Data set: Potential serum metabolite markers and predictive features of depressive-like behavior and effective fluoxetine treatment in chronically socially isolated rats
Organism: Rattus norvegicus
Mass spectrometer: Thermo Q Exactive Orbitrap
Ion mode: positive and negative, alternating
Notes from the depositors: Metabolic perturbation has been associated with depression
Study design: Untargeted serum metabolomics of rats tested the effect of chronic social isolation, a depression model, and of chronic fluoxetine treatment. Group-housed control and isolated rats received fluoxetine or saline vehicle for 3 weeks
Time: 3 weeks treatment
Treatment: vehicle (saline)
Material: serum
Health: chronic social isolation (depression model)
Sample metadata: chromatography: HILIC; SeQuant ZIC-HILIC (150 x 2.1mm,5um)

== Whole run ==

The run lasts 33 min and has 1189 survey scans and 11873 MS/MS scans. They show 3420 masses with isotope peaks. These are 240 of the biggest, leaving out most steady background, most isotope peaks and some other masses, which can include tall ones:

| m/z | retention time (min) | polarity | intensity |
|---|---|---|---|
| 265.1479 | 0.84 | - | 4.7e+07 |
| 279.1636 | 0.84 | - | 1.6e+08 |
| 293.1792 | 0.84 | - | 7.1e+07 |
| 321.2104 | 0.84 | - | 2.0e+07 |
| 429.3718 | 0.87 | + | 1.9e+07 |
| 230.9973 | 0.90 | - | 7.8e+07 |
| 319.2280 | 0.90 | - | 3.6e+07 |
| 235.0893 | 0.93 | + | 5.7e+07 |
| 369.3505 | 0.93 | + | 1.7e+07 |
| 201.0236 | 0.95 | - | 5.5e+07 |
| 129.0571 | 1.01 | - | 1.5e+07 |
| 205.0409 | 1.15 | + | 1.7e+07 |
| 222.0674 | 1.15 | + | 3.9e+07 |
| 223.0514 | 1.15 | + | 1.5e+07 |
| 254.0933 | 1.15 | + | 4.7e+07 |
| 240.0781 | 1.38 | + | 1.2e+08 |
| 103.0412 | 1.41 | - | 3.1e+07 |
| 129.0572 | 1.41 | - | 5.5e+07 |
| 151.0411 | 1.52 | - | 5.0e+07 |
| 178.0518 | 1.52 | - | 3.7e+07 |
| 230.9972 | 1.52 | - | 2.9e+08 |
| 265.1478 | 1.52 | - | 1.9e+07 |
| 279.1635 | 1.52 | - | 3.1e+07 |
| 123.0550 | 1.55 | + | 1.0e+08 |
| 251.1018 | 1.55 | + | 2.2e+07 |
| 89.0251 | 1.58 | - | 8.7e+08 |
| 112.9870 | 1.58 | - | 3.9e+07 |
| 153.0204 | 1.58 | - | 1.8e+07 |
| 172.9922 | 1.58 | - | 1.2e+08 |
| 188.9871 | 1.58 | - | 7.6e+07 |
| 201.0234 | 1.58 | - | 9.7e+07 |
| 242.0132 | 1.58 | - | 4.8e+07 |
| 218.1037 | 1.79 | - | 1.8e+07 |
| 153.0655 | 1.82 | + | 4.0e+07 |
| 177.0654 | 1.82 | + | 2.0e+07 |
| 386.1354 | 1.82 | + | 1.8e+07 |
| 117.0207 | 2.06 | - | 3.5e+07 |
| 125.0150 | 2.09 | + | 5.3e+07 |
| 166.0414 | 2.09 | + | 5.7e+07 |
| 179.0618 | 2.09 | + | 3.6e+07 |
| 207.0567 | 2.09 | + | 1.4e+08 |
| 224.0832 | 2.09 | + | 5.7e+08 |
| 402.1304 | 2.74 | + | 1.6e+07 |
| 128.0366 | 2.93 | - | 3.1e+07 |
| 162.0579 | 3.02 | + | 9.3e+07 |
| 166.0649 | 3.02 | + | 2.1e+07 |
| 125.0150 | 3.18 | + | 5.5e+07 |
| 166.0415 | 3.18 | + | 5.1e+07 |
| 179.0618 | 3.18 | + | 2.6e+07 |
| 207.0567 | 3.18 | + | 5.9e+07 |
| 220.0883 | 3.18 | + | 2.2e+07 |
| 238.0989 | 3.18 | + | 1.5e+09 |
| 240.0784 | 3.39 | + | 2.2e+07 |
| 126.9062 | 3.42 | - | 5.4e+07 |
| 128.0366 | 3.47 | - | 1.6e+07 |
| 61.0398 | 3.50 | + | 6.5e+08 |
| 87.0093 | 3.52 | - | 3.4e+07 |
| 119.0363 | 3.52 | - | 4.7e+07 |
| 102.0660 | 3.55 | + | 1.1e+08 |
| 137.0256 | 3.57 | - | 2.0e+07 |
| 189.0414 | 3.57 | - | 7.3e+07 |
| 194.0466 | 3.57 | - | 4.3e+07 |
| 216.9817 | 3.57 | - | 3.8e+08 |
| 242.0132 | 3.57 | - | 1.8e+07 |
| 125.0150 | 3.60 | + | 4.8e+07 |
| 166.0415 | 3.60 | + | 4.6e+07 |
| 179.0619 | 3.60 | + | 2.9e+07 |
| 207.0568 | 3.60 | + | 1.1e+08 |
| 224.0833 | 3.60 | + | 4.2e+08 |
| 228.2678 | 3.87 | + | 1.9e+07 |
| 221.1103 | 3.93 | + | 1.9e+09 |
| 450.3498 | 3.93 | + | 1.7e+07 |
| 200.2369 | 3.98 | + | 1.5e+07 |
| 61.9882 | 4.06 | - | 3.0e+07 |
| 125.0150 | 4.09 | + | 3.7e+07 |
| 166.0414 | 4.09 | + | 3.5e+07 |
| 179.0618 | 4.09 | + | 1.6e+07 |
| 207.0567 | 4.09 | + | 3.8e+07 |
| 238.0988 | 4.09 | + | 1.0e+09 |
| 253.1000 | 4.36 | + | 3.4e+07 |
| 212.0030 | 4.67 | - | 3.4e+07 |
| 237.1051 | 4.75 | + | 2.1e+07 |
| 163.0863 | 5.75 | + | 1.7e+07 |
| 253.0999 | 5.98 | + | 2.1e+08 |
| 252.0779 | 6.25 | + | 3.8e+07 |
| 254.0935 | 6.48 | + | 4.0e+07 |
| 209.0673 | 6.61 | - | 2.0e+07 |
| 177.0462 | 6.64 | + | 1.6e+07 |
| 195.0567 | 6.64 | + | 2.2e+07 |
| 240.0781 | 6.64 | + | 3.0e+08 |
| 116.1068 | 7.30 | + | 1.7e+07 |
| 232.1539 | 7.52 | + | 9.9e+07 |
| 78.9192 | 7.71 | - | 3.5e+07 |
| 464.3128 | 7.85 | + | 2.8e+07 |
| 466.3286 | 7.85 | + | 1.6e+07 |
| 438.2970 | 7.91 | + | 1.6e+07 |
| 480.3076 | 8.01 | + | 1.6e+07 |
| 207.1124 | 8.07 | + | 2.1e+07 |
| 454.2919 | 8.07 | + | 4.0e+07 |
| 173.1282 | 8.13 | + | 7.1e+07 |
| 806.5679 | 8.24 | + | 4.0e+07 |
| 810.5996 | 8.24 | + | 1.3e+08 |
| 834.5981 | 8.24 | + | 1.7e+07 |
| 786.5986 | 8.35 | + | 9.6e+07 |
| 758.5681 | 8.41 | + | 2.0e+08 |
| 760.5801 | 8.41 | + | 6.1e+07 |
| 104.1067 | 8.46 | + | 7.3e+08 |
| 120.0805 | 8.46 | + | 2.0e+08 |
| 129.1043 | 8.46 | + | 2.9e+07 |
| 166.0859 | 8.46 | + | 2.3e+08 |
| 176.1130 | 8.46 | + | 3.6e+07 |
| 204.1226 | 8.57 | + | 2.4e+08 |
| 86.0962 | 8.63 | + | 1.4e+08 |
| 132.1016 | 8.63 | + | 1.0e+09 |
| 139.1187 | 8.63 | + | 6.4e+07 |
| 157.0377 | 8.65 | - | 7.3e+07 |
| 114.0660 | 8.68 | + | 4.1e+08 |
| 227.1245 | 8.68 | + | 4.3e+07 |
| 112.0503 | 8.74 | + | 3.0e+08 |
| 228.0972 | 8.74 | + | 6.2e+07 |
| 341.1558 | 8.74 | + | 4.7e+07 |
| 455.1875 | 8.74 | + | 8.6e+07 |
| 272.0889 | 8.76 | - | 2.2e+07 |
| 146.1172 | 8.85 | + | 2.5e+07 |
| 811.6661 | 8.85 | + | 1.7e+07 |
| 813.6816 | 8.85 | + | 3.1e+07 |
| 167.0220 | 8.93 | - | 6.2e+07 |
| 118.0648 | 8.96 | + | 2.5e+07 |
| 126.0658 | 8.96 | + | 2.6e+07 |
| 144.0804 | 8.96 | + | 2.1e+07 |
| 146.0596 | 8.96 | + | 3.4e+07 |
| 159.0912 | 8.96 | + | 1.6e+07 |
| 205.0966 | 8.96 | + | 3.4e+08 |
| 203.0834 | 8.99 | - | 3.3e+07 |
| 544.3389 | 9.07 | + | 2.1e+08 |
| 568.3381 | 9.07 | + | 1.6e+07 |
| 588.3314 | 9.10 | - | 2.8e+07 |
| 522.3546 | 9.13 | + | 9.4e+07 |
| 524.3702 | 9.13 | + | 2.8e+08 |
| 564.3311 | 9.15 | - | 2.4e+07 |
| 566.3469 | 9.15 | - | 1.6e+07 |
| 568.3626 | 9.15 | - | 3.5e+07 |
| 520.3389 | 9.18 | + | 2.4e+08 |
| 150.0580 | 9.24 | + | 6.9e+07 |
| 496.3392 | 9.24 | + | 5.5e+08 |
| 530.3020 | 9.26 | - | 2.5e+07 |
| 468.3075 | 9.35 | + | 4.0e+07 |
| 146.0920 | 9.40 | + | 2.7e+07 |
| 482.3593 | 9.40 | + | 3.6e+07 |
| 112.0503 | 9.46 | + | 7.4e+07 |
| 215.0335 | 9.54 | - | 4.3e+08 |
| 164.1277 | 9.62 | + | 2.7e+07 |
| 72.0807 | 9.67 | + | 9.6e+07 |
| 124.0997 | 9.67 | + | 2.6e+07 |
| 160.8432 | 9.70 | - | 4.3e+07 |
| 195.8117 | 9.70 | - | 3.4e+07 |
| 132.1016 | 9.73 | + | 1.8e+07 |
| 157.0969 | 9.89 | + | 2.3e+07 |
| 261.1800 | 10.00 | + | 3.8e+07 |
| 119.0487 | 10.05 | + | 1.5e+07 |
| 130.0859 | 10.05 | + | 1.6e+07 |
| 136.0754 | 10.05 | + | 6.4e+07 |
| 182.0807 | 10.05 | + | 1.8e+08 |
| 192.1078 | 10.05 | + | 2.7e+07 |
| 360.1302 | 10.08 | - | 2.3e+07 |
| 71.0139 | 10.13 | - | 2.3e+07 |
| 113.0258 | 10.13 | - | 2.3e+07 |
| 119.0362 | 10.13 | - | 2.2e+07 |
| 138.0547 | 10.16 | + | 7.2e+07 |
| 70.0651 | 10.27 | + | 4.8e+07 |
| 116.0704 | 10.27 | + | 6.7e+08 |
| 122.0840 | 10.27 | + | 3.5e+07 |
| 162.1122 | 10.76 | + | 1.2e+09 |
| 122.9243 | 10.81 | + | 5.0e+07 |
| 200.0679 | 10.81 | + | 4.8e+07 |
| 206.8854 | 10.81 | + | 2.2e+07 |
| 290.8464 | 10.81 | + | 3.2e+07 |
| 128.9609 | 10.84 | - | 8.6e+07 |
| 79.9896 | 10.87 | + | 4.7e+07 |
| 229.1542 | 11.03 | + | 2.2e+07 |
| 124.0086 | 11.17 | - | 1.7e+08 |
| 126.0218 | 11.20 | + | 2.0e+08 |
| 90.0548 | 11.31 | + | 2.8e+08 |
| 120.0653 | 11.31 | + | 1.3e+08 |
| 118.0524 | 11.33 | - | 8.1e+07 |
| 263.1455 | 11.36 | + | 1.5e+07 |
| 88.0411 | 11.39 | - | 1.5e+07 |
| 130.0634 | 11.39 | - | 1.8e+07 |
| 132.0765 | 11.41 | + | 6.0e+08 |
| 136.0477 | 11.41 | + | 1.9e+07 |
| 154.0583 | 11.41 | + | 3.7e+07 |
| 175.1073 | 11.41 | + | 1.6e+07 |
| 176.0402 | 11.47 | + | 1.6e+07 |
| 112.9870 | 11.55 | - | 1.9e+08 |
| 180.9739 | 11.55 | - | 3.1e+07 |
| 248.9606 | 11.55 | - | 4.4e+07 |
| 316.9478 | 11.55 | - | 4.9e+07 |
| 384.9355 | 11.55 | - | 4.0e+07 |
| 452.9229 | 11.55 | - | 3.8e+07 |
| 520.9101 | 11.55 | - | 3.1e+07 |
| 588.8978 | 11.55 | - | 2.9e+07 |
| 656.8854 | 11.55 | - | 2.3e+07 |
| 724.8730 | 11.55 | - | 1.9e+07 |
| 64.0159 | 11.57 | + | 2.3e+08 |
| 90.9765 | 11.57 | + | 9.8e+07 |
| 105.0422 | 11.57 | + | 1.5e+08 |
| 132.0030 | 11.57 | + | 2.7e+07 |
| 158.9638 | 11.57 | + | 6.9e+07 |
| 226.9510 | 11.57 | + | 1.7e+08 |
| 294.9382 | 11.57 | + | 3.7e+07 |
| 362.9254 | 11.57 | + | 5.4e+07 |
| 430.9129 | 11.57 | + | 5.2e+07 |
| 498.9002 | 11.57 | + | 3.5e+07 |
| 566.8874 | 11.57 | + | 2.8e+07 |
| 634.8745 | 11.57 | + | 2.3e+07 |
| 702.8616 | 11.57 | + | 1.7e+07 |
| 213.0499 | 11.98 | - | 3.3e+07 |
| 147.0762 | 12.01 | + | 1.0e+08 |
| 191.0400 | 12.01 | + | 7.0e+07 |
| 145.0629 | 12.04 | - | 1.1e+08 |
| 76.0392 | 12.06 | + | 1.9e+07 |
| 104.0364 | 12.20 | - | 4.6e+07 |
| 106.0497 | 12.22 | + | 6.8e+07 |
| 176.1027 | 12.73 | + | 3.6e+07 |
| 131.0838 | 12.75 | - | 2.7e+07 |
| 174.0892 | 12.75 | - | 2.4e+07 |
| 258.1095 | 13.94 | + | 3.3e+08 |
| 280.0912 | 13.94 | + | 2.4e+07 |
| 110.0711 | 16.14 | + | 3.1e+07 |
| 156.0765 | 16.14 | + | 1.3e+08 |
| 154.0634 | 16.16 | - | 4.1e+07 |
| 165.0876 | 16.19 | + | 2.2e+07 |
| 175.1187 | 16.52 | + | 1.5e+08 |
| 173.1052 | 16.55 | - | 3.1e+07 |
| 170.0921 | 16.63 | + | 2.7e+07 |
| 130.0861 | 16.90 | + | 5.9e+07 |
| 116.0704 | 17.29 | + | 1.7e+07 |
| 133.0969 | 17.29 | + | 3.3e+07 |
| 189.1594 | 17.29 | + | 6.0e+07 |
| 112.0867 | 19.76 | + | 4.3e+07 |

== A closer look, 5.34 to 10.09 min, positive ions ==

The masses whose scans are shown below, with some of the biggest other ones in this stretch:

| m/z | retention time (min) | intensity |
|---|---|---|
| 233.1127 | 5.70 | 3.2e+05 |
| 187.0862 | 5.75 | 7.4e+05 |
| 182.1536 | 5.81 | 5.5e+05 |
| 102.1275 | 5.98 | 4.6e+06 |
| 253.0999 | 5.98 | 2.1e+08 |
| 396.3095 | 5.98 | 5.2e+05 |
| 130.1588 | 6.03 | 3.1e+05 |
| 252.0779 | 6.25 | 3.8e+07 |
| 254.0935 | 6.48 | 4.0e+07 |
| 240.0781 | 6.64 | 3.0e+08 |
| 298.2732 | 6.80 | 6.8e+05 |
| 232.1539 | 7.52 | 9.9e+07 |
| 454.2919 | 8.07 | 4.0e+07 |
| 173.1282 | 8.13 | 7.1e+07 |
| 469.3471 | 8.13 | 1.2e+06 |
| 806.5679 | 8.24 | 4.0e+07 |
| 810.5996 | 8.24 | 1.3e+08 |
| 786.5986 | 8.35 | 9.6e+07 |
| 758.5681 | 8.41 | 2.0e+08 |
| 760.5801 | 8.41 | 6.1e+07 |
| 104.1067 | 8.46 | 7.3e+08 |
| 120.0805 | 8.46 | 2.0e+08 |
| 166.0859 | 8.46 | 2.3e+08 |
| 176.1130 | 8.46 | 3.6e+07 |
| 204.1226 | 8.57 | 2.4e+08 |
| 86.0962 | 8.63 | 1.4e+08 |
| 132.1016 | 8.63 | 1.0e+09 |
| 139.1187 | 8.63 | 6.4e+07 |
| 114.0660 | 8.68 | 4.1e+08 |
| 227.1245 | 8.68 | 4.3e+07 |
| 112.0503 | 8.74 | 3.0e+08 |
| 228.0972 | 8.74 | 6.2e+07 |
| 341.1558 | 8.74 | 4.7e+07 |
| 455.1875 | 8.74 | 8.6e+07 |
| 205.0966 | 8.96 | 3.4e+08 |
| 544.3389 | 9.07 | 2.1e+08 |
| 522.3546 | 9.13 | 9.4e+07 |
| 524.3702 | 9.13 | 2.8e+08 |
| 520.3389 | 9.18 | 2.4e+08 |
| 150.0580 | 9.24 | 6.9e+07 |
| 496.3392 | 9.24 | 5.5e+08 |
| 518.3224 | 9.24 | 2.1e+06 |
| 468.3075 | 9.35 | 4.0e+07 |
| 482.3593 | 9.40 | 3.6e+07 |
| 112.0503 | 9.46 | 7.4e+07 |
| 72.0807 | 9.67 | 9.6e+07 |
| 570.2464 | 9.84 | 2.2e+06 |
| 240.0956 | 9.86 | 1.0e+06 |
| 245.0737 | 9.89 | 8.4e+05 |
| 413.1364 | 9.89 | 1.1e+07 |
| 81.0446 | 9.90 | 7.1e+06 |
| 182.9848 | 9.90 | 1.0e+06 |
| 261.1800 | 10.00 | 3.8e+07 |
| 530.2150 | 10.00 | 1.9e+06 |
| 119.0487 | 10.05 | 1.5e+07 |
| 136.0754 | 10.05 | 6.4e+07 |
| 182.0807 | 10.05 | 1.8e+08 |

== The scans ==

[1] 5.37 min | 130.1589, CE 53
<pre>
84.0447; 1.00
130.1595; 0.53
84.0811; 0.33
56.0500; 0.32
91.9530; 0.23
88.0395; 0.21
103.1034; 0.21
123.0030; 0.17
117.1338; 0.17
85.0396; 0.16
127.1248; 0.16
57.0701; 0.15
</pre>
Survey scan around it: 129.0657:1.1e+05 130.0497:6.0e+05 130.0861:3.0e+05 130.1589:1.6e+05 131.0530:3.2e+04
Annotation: Tentative composition C8H20N+. Much of the strong signal is not assigned to this ion. The spectrum may be mixed.

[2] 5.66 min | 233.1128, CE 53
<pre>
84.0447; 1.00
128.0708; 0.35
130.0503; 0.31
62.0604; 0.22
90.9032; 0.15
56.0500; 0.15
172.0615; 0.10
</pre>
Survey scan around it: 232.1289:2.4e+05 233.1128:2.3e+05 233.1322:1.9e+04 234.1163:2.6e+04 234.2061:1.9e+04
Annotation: C9H17N2O5+; most likely C9H16N2O5 as [M+H]+. No structure assigned. Estimated probability 0.97.
Possible structures for C9H16N2O5 [M+H]+ (probability):
  2-acetamido-5-(2-hydroxyethylamino)-5-oxopentanoic acid, CC(=O)NC(CCC(=O)NCCO)C(=O)O (in silico) (0.16)
  not listed (0.84)
Peaks:
  56.0500 C3H6N+
  62.0604 C2H8NO+
  84.0447 C4H6NO+
  128.0708 C6H10NO2+
  130.0503 C5H8NO3+
  172.0615 C7H10NO4+ (loss of C2H7NO)

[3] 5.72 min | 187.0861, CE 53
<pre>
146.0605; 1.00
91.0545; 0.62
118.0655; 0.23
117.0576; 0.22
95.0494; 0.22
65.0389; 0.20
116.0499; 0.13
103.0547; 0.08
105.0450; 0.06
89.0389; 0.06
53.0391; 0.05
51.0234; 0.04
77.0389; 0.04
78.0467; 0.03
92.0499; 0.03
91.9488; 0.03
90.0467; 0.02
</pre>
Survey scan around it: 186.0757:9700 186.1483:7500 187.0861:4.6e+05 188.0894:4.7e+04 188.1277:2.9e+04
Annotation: The ion is C11H11N2O+. Estimated probability 0.99.
Peaks:
  51.0234 C4H3+
  53.0391 C4H5+
  65.0389 C5H5+
  77.0389 C6H5+
  89.0389 C7H5+ (loss of C4H6N2O)
  91.0545 C7H7+ (loss of C4H4N2O)
  95.0494 C6H7O+ (loss of C5H4N2)
  103.0547 C8H7+ (loss of C3H4N2O)
  105.0450 C6H5N2+ (loss of C5H6O)
  116.0499 C8H6N+ (loss of C3H5NO)
  117.0576 C8H7N+•
  118.0655 C8H8N+ (loss of C3H3NO)
  146.0605 C9H8NO+ (loss of C2H3N)

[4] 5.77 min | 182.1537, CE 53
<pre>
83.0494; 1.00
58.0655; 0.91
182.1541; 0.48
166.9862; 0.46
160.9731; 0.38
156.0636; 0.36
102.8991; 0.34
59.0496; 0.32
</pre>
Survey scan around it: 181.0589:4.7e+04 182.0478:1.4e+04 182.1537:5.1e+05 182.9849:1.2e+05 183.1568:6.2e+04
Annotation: The ion is C11H20NO+. Estimated probability 0.93.
Possible structures for C11H19NO [M+H]+ (probability):
  1-(2,2,4-trimethylazetidin-1-yl)pent-2-en-1-one, CCC=CC(=O)N1C(C)CC1(C)C (0.09)
  2-[(dimethylamino)methyl]-4,4-dimethylcyclohex-2-en-1-one, CN(C)CC1=CC(C)(C)CCC1=O (0.05)
  not listed (0.86)
Peaks:
  58.0655 C3H8N+
  59.0496 C3H7O+
  83.0494 C5H7O+ (loss of C6H13N)
  182.1541 C11H20NO+ (precursor)

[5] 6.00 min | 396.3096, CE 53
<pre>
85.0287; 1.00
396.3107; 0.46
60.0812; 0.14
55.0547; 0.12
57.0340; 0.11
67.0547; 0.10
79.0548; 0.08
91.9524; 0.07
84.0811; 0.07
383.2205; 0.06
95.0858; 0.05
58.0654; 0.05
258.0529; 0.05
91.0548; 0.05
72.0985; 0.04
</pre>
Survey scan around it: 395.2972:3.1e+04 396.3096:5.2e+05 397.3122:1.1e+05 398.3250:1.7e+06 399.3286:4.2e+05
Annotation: The ion is C23H42NO4+. Estimated probability 1.00.
Peaks:
  55.0547 C4H7+
  57.0340 C3H5O+
  58.0654 C3H8N+
  60.0812 C3H10N+
  67.0547 C5H7+
  79.0548 C6H7+
  84.0811 C5H10N+
  85.0287 C4H5O2+
  91.0548 C7H7+
  95.0858 C7H11+
  396.3107 C23H42NO4+ (precursor)

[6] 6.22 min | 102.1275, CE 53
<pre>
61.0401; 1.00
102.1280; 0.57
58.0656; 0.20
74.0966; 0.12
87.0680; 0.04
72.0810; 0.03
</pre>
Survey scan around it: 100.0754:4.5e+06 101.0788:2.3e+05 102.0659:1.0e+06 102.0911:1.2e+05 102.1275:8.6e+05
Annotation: C6H16N+; most likely C6H15N as [M+H]+. No structure assigned. Much of the strong signal is not assigned to this ion. The spectrum may be mixed.

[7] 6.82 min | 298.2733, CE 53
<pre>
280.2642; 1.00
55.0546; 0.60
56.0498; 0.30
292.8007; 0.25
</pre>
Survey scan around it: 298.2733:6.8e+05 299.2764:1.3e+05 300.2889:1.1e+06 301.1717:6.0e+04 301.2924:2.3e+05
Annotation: C18H36NO2+; most likely C18H35NO2 as [M+H]+. No structure assigned. Estimated probability 0.75.
Peaks:
  55.0546 C4H7+
  56.0498 C3H6N+
  280.2642 C18H34NO+ (loss of H2O)

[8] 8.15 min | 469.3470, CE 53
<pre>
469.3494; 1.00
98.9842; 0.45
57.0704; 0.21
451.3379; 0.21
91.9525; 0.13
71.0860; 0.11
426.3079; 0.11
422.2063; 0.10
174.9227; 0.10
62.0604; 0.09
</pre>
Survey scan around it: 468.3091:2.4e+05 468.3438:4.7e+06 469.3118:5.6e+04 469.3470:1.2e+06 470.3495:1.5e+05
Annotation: A weak lead: LPE O-18:0, C23H50NO6P, [M+H]+. What was isolated is the M+1 isotope of that ion. Estimated probability 0.58.

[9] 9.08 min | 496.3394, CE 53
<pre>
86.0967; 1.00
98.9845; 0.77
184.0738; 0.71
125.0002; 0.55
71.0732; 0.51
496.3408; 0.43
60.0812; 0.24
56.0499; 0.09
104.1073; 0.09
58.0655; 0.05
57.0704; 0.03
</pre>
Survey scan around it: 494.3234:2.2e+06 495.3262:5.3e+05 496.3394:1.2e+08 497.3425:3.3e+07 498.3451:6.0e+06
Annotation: lysophosphatidylcholine; LPC 16:0; C24H50NO7P; [M+H]+.
Peaks:
  56.0499 C3H6N+
  58.0655 C3H8N+
  60.0812 C3H10N+
  86.0967 C5H12N+
  98.9845 H4O4P+
  104.1073 C5H14NO+
  125.0002 C2H6O4P+
  184.0738 C5H15NO4P+
  496.3408 C24H51NO7P+ (precursor)

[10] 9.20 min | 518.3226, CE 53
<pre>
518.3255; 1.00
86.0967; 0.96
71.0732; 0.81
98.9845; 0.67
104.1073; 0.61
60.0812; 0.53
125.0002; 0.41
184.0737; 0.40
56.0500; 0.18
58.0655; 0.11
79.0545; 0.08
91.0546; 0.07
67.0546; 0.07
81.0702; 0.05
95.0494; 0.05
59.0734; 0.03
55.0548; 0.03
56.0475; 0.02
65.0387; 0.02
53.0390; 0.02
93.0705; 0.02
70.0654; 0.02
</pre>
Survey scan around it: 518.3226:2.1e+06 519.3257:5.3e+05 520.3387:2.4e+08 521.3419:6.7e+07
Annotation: Appears at about the same time as scan 9, and the two masses fit one molecule, C24H50NO7P, as [M+H]+ there and [M+Na]+ here. A weak lead: PC O-16:0, C24H50NO7P, [M+Na]+. Another ion of the same compound would help confirm this. Estimated probability 0.59.
Peaks:
  56.0500 C3H6N+
  58.0655 C3H8N+
  60.0812 C3H10N+
  67.0546 C5H7+
  79.0545 C6H7+
  81.0702 C6H9+
  86.0967 C5H12N+
  91.0546 C7H7+
  95.0494 C6H7O+
  104.1073 C5H14NO+
  518.3255 C24H50NNaO7P+ (precursor)

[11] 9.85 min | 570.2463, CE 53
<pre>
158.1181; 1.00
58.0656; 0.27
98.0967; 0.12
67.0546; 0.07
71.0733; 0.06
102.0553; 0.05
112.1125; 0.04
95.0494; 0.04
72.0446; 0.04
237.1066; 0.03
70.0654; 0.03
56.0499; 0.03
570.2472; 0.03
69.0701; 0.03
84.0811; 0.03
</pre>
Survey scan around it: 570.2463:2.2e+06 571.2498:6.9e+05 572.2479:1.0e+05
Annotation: Candidate ion formulas, none certain: C26H40N3O9S+ 0.61; C34H36NO7+ 0.15. If C26H40N3O9S+: fragments: 158.1181 C8H16NO2+, 112.1125 C7H14N+, 102.0553 C4H8NO2+, 98.0967 C6H12N+, 67.0546 C5H7+, 58.0656 C3H8N+. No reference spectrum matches.

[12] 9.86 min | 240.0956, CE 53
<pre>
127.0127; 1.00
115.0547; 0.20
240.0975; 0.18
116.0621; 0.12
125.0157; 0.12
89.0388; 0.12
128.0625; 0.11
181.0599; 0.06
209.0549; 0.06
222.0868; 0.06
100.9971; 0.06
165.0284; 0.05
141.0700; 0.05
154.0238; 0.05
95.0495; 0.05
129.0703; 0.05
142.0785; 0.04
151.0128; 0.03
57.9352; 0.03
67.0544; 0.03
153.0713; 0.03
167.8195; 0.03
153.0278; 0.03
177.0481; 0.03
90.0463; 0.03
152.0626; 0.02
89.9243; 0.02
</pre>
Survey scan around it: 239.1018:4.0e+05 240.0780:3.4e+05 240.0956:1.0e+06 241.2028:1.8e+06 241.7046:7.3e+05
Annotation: The ion is C13H17ClNO+. What was isolated is the M+2 isotope of that ion.

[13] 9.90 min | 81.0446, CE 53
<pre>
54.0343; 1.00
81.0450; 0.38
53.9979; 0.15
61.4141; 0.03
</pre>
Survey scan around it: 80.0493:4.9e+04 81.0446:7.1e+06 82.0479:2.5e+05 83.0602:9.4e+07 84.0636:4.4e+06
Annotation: C4H5N2+; most likely C4H4N2 as [M+H]+. No structure assigned. Estimated probability 0.88.
Possible structures for C4H4N2 [M+H]+ (probability):
  Pyrimidine, c1cncnc1 (0.29)
  Pyridazine, c1ccnnc1 (0.07)
  Pyrazine, c1cnccn1 (0.07)
  not listed (0.57)
Peaks:
  54.0343 C3H4N+ (loss of HCN)
  81.0450 C4H5N2+ (precursor)

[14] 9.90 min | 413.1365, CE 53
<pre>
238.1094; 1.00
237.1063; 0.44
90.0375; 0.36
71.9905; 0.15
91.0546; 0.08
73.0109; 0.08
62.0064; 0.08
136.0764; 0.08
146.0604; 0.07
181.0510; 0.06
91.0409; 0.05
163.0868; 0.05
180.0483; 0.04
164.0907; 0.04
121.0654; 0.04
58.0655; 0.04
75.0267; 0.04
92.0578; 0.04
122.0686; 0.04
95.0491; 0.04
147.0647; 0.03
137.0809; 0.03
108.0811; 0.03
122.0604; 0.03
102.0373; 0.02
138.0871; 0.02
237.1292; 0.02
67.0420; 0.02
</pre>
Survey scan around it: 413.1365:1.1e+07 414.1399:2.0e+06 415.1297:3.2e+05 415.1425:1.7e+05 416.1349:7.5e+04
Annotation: Tentative composition C18H25N2O7S+. A better scan would help confirm this.

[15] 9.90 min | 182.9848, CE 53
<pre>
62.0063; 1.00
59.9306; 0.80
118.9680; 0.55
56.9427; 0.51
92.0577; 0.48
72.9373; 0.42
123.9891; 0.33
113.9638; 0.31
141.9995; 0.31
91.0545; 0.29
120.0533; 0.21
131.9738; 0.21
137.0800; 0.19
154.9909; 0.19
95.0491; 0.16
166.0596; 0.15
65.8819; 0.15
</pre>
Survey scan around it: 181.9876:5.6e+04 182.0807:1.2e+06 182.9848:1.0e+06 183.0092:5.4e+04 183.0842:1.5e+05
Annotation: Reads as inorganic or metal-containing ion. A better scan would help confirm this. Estimated probability 0.78.

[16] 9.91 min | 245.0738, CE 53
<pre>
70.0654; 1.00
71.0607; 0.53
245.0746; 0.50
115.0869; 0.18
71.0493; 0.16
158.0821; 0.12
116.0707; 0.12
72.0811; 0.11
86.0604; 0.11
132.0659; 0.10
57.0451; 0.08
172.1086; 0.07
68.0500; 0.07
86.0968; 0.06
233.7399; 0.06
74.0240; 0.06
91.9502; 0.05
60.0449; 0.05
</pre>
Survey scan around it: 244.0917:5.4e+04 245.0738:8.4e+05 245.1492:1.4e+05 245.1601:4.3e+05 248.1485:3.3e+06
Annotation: Candidate ion formulas, none certain: C13H13N2OS+ 0.62; C7H14N2NaO6+ 0.38. The first would be C13H12N2OS as [M+H]+. If C13H13N2OS+: fragments: 86.0604 C4H8NO+, 71.0607 C3H7N2+, 71.0493 C4H7O+, 70.0654 C4H8N+, 68.0500 C4H6N+, 60.0449 C2H6NO+, 57.0451 C2H5N2+. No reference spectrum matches.

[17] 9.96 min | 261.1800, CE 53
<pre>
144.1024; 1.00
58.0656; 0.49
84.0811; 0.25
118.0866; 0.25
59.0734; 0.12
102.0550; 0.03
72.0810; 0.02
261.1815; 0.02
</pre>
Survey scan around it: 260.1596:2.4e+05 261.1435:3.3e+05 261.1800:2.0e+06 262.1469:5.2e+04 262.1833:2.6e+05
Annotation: Tentative composition C12H25N2O4+. Estimated probability 0.52.
Peaks:
  58.0656 C3H8N+
  84.0811 C5H10N+
  118.0866 C5H12NO2+
  144.1024 C7H14NO2+
  261.1815 C12H25N2O4+ (precursor)

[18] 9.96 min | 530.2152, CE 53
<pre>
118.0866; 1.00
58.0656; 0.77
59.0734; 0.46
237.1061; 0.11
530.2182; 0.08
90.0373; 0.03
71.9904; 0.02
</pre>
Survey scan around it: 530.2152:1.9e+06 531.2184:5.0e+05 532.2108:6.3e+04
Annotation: Candidate ion formulas, none certain: C23H36N3O9S+ 0.44. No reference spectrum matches.

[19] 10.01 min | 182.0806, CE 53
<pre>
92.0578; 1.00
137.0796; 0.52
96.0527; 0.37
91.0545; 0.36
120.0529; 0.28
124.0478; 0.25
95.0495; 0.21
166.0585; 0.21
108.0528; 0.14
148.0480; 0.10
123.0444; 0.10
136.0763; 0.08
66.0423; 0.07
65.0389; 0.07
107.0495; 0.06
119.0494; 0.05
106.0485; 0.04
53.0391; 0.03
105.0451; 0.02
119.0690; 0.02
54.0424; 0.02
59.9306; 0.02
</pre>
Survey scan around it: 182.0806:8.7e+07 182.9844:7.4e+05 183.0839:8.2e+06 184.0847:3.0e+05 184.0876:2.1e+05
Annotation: The ion is C9H12NO3+. Much of the strong signal is not assigned to this ion.

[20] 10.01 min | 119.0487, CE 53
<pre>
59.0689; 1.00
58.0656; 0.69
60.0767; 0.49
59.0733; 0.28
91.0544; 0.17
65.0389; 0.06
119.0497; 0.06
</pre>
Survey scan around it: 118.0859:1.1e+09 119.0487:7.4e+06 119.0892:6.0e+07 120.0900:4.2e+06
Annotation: The ion is C8H7O+. May be an in-source fragment. The spectrum may be mixed.

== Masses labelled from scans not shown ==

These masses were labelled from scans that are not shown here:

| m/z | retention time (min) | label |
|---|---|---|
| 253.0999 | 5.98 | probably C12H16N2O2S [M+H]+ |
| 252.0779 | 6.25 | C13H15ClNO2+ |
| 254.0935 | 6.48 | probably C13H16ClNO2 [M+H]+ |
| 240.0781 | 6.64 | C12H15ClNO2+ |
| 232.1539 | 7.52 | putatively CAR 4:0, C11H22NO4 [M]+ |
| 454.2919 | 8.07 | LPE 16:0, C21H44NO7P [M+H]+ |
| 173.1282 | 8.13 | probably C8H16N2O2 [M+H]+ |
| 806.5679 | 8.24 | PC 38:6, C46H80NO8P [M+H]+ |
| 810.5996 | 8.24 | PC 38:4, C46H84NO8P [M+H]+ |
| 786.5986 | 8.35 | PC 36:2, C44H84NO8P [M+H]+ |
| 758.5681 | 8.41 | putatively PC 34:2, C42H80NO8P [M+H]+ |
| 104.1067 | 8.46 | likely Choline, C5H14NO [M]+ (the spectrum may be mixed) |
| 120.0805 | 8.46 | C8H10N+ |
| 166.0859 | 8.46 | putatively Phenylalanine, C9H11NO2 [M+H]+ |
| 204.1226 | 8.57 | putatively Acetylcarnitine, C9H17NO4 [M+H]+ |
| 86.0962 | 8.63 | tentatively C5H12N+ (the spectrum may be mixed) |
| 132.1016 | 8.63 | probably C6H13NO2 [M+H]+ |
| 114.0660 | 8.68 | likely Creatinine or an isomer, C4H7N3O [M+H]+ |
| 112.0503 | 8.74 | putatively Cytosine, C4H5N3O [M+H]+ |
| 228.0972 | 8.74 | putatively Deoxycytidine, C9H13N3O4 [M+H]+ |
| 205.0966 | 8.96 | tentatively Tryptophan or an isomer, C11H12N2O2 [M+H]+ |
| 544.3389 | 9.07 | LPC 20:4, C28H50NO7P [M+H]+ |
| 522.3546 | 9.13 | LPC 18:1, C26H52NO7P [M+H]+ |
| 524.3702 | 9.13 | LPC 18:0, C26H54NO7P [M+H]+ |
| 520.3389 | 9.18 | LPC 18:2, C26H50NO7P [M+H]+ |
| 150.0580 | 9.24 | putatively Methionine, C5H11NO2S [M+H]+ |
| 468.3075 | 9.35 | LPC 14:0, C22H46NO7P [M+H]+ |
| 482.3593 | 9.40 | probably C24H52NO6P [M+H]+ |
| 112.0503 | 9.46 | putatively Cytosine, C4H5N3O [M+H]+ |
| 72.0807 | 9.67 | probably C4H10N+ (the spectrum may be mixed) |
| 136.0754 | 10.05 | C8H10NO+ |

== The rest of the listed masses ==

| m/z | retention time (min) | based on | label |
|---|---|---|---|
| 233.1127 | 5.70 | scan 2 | probably C9H16N2O5 [M+H]+ |
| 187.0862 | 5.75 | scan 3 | C11H11N2O+ |
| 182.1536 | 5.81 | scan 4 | C11H20NO+ |
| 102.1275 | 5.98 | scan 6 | probably C6H15N [M+H]+ (the spectrum may be mixed) |
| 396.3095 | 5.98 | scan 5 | C23H42NO4+ |
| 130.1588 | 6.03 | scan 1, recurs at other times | tentatively C8H20N+ (the spectrum may be mixed) (perhaps background, or a peak's tail) |
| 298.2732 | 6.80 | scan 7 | probably C18H35NO2 [M+H]+ |
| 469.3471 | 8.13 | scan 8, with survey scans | probably an isotope peak of 468.3438 |
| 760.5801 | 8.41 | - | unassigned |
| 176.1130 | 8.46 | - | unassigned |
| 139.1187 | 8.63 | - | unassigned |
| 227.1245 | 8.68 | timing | probably [2M+H]+ of the molecule that gives 114.0660 (likely Creatinine or an isomer) |
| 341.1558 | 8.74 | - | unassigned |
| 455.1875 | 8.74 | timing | probably [2M+H]+ of the molecule that gives 228.0972 (putatively Deoxycytidine) |
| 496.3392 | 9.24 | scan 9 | LPC 16:0, C24H50NO7P [M+H]+ |
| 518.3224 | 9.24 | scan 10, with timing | probably [M+Na]+ of the molecule that gives 496.3392 (LPC 16:0) |
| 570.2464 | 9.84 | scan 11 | unassigned |
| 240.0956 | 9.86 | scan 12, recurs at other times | perhaps an isotope peak of C13H17ClNO+ (perhaps background, or a peak's tail) |
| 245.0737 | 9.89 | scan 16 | unassigned |
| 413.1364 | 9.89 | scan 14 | tentatively C18H25N2O7S+ |
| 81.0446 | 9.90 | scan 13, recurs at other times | probably C4H4N2 [M+H]+ (perhaps background, or a peak's tail) |
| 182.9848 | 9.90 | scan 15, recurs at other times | probably an inorganic or metal-containing ion (perhaps background, or a peak's tail) |
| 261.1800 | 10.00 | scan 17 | tentatively C12H25N2O4+ |
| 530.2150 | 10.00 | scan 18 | unassigned |
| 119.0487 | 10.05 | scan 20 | probably C8H7O+ (the spectrum may be mixed) |
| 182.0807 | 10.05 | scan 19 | probably C9H12NO3+ (the spectrum may be mixed) |

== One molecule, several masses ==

- At 8.68 min, 2 masses probably come from one molecule, likely Creatinine or an isomer (C4H7N3O): 114.0660 [M+H]+ and 227.1245 [2M+H]+.
- At 8.74 min, 2 masses probably come from one molecule, putatively Deoxycytidine (C9H13N3O4): 228.0972 [M+H]+ and 455.1875 [2M+H]+.
- At 9.24 min, 2 masses probably come from one molecule, LPC 16:0 (C24H50NO7P): 496.3392 [M+H]+ and 518.3224 [M+Na]+.